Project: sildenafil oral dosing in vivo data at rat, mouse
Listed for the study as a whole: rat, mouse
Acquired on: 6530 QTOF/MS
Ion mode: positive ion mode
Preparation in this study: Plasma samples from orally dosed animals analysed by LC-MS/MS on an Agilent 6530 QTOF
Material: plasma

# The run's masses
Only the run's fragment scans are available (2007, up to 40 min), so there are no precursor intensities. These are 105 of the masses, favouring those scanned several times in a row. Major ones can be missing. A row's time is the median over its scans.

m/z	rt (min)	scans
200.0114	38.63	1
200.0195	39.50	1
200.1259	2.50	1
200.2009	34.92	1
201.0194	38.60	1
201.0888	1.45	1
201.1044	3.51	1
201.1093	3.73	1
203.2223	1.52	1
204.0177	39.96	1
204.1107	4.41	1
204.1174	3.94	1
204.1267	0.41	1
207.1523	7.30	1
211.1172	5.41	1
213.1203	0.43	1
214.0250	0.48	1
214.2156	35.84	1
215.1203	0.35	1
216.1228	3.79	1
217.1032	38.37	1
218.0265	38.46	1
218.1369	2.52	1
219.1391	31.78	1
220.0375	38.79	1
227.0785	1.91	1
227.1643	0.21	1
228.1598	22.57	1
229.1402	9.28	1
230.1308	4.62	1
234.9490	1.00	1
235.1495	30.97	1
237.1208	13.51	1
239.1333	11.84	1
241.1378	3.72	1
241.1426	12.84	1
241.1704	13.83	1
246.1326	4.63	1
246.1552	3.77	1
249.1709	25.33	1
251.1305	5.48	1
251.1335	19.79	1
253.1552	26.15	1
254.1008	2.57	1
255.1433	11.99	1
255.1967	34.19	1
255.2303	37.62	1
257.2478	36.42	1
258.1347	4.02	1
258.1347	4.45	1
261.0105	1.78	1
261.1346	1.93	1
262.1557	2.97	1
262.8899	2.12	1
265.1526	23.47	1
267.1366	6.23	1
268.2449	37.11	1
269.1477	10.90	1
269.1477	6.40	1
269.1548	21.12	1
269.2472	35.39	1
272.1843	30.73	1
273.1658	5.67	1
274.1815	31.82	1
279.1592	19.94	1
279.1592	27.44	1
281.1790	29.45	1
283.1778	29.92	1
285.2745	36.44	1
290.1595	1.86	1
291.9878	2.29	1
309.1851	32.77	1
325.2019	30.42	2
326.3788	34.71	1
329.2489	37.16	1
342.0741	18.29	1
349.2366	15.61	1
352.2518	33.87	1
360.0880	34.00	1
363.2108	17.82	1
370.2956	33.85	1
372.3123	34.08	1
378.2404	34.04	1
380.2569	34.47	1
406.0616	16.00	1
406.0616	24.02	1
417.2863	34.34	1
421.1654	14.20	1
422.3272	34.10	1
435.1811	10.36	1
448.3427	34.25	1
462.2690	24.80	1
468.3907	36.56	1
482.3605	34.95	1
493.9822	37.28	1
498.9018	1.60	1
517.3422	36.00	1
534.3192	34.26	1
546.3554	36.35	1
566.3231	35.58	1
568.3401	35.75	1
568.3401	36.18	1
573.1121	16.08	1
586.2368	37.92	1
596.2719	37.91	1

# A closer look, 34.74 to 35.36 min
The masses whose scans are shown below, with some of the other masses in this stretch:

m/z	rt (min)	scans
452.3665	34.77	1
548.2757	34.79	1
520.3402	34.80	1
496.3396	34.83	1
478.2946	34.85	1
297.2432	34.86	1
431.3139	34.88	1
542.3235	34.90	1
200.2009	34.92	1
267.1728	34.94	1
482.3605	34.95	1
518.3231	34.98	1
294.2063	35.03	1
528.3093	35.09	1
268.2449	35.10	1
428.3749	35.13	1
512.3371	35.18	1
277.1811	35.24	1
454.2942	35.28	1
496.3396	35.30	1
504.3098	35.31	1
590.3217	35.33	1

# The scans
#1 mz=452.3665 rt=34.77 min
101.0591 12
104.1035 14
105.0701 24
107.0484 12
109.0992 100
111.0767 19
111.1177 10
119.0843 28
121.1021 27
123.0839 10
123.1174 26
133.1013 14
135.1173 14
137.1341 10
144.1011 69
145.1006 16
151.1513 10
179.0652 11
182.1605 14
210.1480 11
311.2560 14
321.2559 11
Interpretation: Low-mass fragments fit 145.1006 C11H13+, 135.1173 C10H15+, 133.1013 C10H13+, 123.1174 C9H15+, 121.1021 C9H13+, 111.1177 C8H15+, 105.0701 C8H9+. No confident formula. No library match.

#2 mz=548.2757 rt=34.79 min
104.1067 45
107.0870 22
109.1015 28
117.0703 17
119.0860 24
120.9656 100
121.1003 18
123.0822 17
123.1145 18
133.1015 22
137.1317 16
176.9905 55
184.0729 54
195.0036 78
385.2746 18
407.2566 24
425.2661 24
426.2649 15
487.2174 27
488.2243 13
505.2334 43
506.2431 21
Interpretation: Tentative composition C27H44NNaO7P+. Confidence 0.71. Likely class: Glycerophospholipids.
Peaks:
- 506.2431 = C25H40NaO7P+•
- 505.2334 = C25H39NaO7P+ loss of C2H5N
- 426.2649 = C26H36NO4+
- 385.2746 = C25H37O3+
- 195.0036 = C3H9NaO6P+
- 137.1317 = C10H17+
- 133.1015 = C10H13+
- 121.1003 = C9H13+
- 119.0860 = C9H11+
- 117.0703 = C9H9+
- 109.1015 = C8H13+
- 104.1067 = C5H14NO+

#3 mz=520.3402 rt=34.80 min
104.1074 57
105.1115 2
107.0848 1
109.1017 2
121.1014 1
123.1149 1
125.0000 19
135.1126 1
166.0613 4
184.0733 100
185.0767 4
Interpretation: Fragments are those of a lysophosphatidylcholine. Mass fits LPC 18:2, C26H50NO7P, as [M+H]+.
Peaks:
- 184.0733 = C5H15NO4P+
- 125.0000 = C2H6O4P+
- 104.1074 = C5H14NO+

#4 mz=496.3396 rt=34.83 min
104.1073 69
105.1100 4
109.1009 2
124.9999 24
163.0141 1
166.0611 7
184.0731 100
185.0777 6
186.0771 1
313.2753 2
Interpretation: Lipid: LPC 16:0 (C24H50NO7P, [M+H]+).
Peaks:
- 184.0731 = C5H15NO4P+
- 124.9999 = C2H6O4P+
- 104.1073 = C5H14NO+

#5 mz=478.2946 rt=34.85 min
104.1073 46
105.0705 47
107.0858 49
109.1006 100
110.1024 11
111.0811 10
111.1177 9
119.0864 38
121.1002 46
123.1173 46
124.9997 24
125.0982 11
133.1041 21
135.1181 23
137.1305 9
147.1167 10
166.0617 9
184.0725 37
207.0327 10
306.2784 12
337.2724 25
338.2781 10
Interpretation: Tentative composition C23H45NO7P+. Confidence 0.78. Likely class: Glycerophospholipids.
Peaks:
- 337.2724 = C21H37O3+
- 306.2784 = C20H36NO+
- 184.0725 = C5H15NO4P+
- 147.1167 = C11H15+
- 124.9997 = C2H6O4P+
- 123.1173 = C9H15+
- 119.0864 = C9H11+
- 111.1177 = C8H15+
- 111.0811 = C7H11O+
- 109.1006 = C8H13+
- 107.0858 = C8H11+
- 105.0705 = C8H9+
- 104.1073 = C5H14NO+

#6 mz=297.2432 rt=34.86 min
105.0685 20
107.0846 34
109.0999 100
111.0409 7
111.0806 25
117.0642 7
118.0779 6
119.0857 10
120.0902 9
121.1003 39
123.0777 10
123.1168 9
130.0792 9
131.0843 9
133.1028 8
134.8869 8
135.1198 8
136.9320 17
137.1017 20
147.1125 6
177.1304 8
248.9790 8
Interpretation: Tentative composition C18H33O3+.

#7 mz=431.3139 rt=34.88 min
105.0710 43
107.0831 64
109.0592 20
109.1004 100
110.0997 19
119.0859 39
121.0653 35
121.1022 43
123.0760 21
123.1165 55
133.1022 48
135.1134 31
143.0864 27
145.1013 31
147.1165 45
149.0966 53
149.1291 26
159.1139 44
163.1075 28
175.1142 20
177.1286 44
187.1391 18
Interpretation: Low-mass fragments fit 163.1075 C6H15N2O3+, 149.0966 C10H13O+, 147.1165 C11H15+, 145.1013 C11H13+, 143.0864 C11H11+, 123.1165 C9H15+, 121.0653 C8H9O+, 119.0859 C9H11+, 109.1004 C8H13+. No confident formula. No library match.

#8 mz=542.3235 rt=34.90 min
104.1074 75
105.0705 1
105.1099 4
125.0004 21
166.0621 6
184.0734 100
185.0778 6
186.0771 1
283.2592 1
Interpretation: Fragments are those of a lysophosphatidylcholine. Mass fits LPC 20:5, C28H48NO7P, as [M+H]+.
Peaks:
- 184.0734 = C5H15NO4P+
- 166.0621 = C5H13NO3P+
- 125.0004 = C2H6O4P+
- 104.1074 = C5H14NO+

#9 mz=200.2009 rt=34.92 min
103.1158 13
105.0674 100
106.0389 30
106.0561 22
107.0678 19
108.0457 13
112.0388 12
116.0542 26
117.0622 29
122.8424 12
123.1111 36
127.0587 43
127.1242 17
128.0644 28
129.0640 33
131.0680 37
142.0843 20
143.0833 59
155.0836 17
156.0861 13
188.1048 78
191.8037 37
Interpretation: Tentative composition C12H26NO+. Much of the strong signal is not assigned to this ion.

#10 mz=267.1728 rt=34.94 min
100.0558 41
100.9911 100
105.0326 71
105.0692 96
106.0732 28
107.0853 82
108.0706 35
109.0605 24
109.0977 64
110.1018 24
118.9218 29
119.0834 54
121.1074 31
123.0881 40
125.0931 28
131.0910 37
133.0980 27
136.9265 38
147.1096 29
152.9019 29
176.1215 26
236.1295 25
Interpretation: Low-mass fragments fit 107.0853 C8H11+, 105.0692 C8H9+. No confident formula. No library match.

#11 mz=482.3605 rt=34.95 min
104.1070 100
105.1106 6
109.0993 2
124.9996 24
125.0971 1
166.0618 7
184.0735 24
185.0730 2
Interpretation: Probably LPC O-16:0, C24H52NO6P, as [M+H]+. Confidence 0.90.
Peaks:
- 184.0735 = C5H15NO4P+
- 124.9996 = C2H6O4P+
- 104.1070 = C5H14NO+

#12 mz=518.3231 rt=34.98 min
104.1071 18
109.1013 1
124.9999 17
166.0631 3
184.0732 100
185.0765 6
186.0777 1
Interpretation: lysophosphatidylcholine; LPC 18:3; C26H48NO7P; [M+H]+.
Peaks:
- 184.0732 = C5H15NO4P+
- 124.9999 = C2H6O4P+
- 104.1071 = C5H14NO+

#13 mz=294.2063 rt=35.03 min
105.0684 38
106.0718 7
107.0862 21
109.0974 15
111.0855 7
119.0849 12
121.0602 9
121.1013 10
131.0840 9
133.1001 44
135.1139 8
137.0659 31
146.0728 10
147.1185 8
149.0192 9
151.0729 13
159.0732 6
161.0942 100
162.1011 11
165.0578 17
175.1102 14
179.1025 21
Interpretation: Composition C17H28NO3+; not identified further. Much of the strong signal is not assigned to this ion.

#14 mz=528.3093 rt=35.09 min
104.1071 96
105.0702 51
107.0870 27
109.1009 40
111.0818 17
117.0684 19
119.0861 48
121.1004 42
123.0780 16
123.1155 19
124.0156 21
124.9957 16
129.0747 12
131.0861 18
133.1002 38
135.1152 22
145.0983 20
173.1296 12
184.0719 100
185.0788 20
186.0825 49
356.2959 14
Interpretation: Tentative composition C27H47NO7P+.

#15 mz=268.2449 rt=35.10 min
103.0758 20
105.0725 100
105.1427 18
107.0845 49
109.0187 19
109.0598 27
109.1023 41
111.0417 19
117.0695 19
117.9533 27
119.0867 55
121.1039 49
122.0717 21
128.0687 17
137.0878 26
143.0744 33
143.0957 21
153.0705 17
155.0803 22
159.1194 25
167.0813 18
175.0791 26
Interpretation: No confident formula. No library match.

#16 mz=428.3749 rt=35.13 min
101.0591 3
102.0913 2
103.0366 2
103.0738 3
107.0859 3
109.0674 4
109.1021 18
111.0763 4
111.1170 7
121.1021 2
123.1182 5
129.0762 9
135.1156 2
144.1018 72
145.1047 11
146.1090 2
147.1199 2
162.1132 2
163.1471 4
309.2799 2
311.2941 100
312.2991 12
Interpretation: Composition C25H50NO4+; not identified further. Confidence 0.91.
Peaks:
- 311.2941 = C20H39O2+
- 144.1018 = C7H14NO2+
- 111.1170 = C8H15+
- 109.1021 = C8H13+

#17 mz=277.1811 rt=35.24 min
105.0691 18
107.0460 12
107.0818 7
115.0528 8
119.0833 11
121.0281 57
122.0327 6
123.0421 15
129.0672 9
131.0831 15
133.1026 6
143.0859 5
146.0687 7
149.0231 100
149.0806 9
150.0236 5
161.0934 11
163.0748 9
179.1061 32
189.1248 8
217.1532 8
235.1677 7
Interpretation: Low-mass fragments fit 143.0859 C11H11+. Tentative formulas, best first: C17H25O3+, score 0.32. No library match.

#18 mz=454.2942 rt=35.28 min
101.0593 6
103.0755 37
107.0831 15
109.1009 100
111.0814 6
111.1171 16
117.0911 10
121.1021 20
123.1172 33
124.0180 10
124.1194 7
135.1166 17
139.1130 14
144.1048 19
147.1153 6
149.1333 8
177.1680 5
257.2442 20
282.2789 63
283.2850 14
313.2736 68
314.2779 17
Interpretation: Fragments are those of a lysophosphatidylethanolamine. Mass fits LPE 16:0, C21H44NO7P, as [M+H]+. The spectrum gives chain length, not branching or attachment site.
Peaks:
- 313.2736 = C19H37O3+
- 282.2789 = C18H36NO+
- 149.1333 = C11H17+
- 135.1166 = C10H15+
- 123.1172 = C9H15+
- 121.1021 = C9H13+
- 117.0911 = C6H13O2+
- 111.1171 = C8H15+
- 111.0814 = C7H11O+
- 109.1009 = C8H13+
- 103.0755 = C5H11O2+
- 101.0593 = C5H9O2+

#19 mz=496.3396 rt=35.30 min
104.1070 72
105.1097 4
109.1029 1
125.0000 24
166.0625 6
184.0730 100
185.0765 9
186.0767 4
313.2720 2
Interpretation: LPC 16:0, C24H50NO7P, [M+H]+; lysophosphatidylcholine by its class-specific fragments. Branching and the place of the chain on the backbone are not determined.
Peaks:
- 184.0730 = C5H15NO4P+
- 166.0625 = C5H13NO3P+
- 125.0000 = C2H6O4P+
- 104.1070 = C5H14NO+

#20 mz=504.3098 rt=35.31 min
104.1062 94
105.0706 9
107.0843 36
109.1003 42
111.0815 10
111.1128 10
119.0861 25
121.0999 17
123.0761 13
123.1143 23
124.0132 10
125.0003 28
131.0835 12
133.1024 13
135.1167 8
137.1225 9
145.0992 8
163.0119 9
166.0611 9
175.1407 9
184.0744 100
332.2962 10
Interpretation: The ion is best explained as C25H47NO7P+.
Peaks:
- 332.2962 = C22H38NO+
- 184.0744 = C5H15NO4P+
- 135.1167 = C10H15+
- 125.0003 = C2H6O4P+
- 119.0861 = C9H11+
- 111.0815 = C7H11O+
- 109.1003 = C8H13+
- 105.0706 = C8H9+
- 104.1062 = C5H14NO+

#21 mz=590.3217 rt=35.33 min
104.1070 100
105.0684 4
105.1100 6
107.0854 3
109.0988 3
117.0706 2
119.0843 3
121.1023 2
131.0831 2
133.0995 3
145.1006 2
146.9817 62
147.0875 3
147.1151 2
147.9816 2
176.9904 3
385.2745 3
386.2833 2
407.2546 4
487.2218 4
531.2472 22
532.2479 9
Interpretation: A weak lead: LPC 22:6, C30H50NO7P, [M+Na]+. Confidence 0.57.
Peaks:
- 531.2472 = C27H41NaO7P+ loss of C3H9N
- 487.2218 = C25H37NaO6P+
- 146.9817 = C2H5NaO4P+
- 104.1070 = C5H14NO+

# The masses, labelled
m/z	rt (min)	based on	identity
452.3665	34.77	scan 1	unknown
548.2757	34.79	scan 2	tentatively C27H44NNaO7P+
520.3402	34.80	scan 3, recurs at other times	LPC 18:2, C26H50NO7P [M+H]+ (perhaps background, or a peak's tail)
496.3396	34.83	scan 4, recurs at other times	LPC 16:0, C24H50NO7P [M+H]+ (perhaps background, or a peak's tail)
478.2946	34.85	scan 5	tentatively C23H45NO7P+
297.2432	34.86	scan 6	tentatively C18H33O3+
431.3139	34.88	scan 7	unknown
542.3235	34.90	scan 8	LPC 20:5, C28H48NO7P [M+H]+
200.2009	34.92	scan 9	tentatively C12H26NO+ (the spectrum may be mixed)
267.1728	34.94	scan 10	unknown
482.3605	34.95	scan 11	likely LPC O-16:0, C24H52NO6P [M+H]+
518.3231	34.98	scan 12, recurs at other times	LPC 18:3, C26H48NO7P [M+H]+ (perhaps background, or a peak's tail)
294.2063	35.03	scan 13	probably C17H28NO3+ (the spectrum may be mixed)
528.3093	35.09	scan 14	tentatively C27H47NO7P+
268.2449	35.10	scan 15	unknown
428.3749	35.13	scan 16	C25H50NO4+
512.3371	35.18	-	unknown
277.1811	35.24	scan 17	unknown
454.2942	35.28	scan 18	LPE 16:0, C21H44NO7P [M+H]+
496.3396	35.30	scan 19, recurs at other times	LPC 16:0, C24H50NO7P [M+H]+ (perhaps background, or a peak's tail)
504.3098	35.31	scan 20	C25H47NO7P+
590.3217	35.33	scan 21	tentatively LPC 22:6, C30H50NO7P [M+Na]+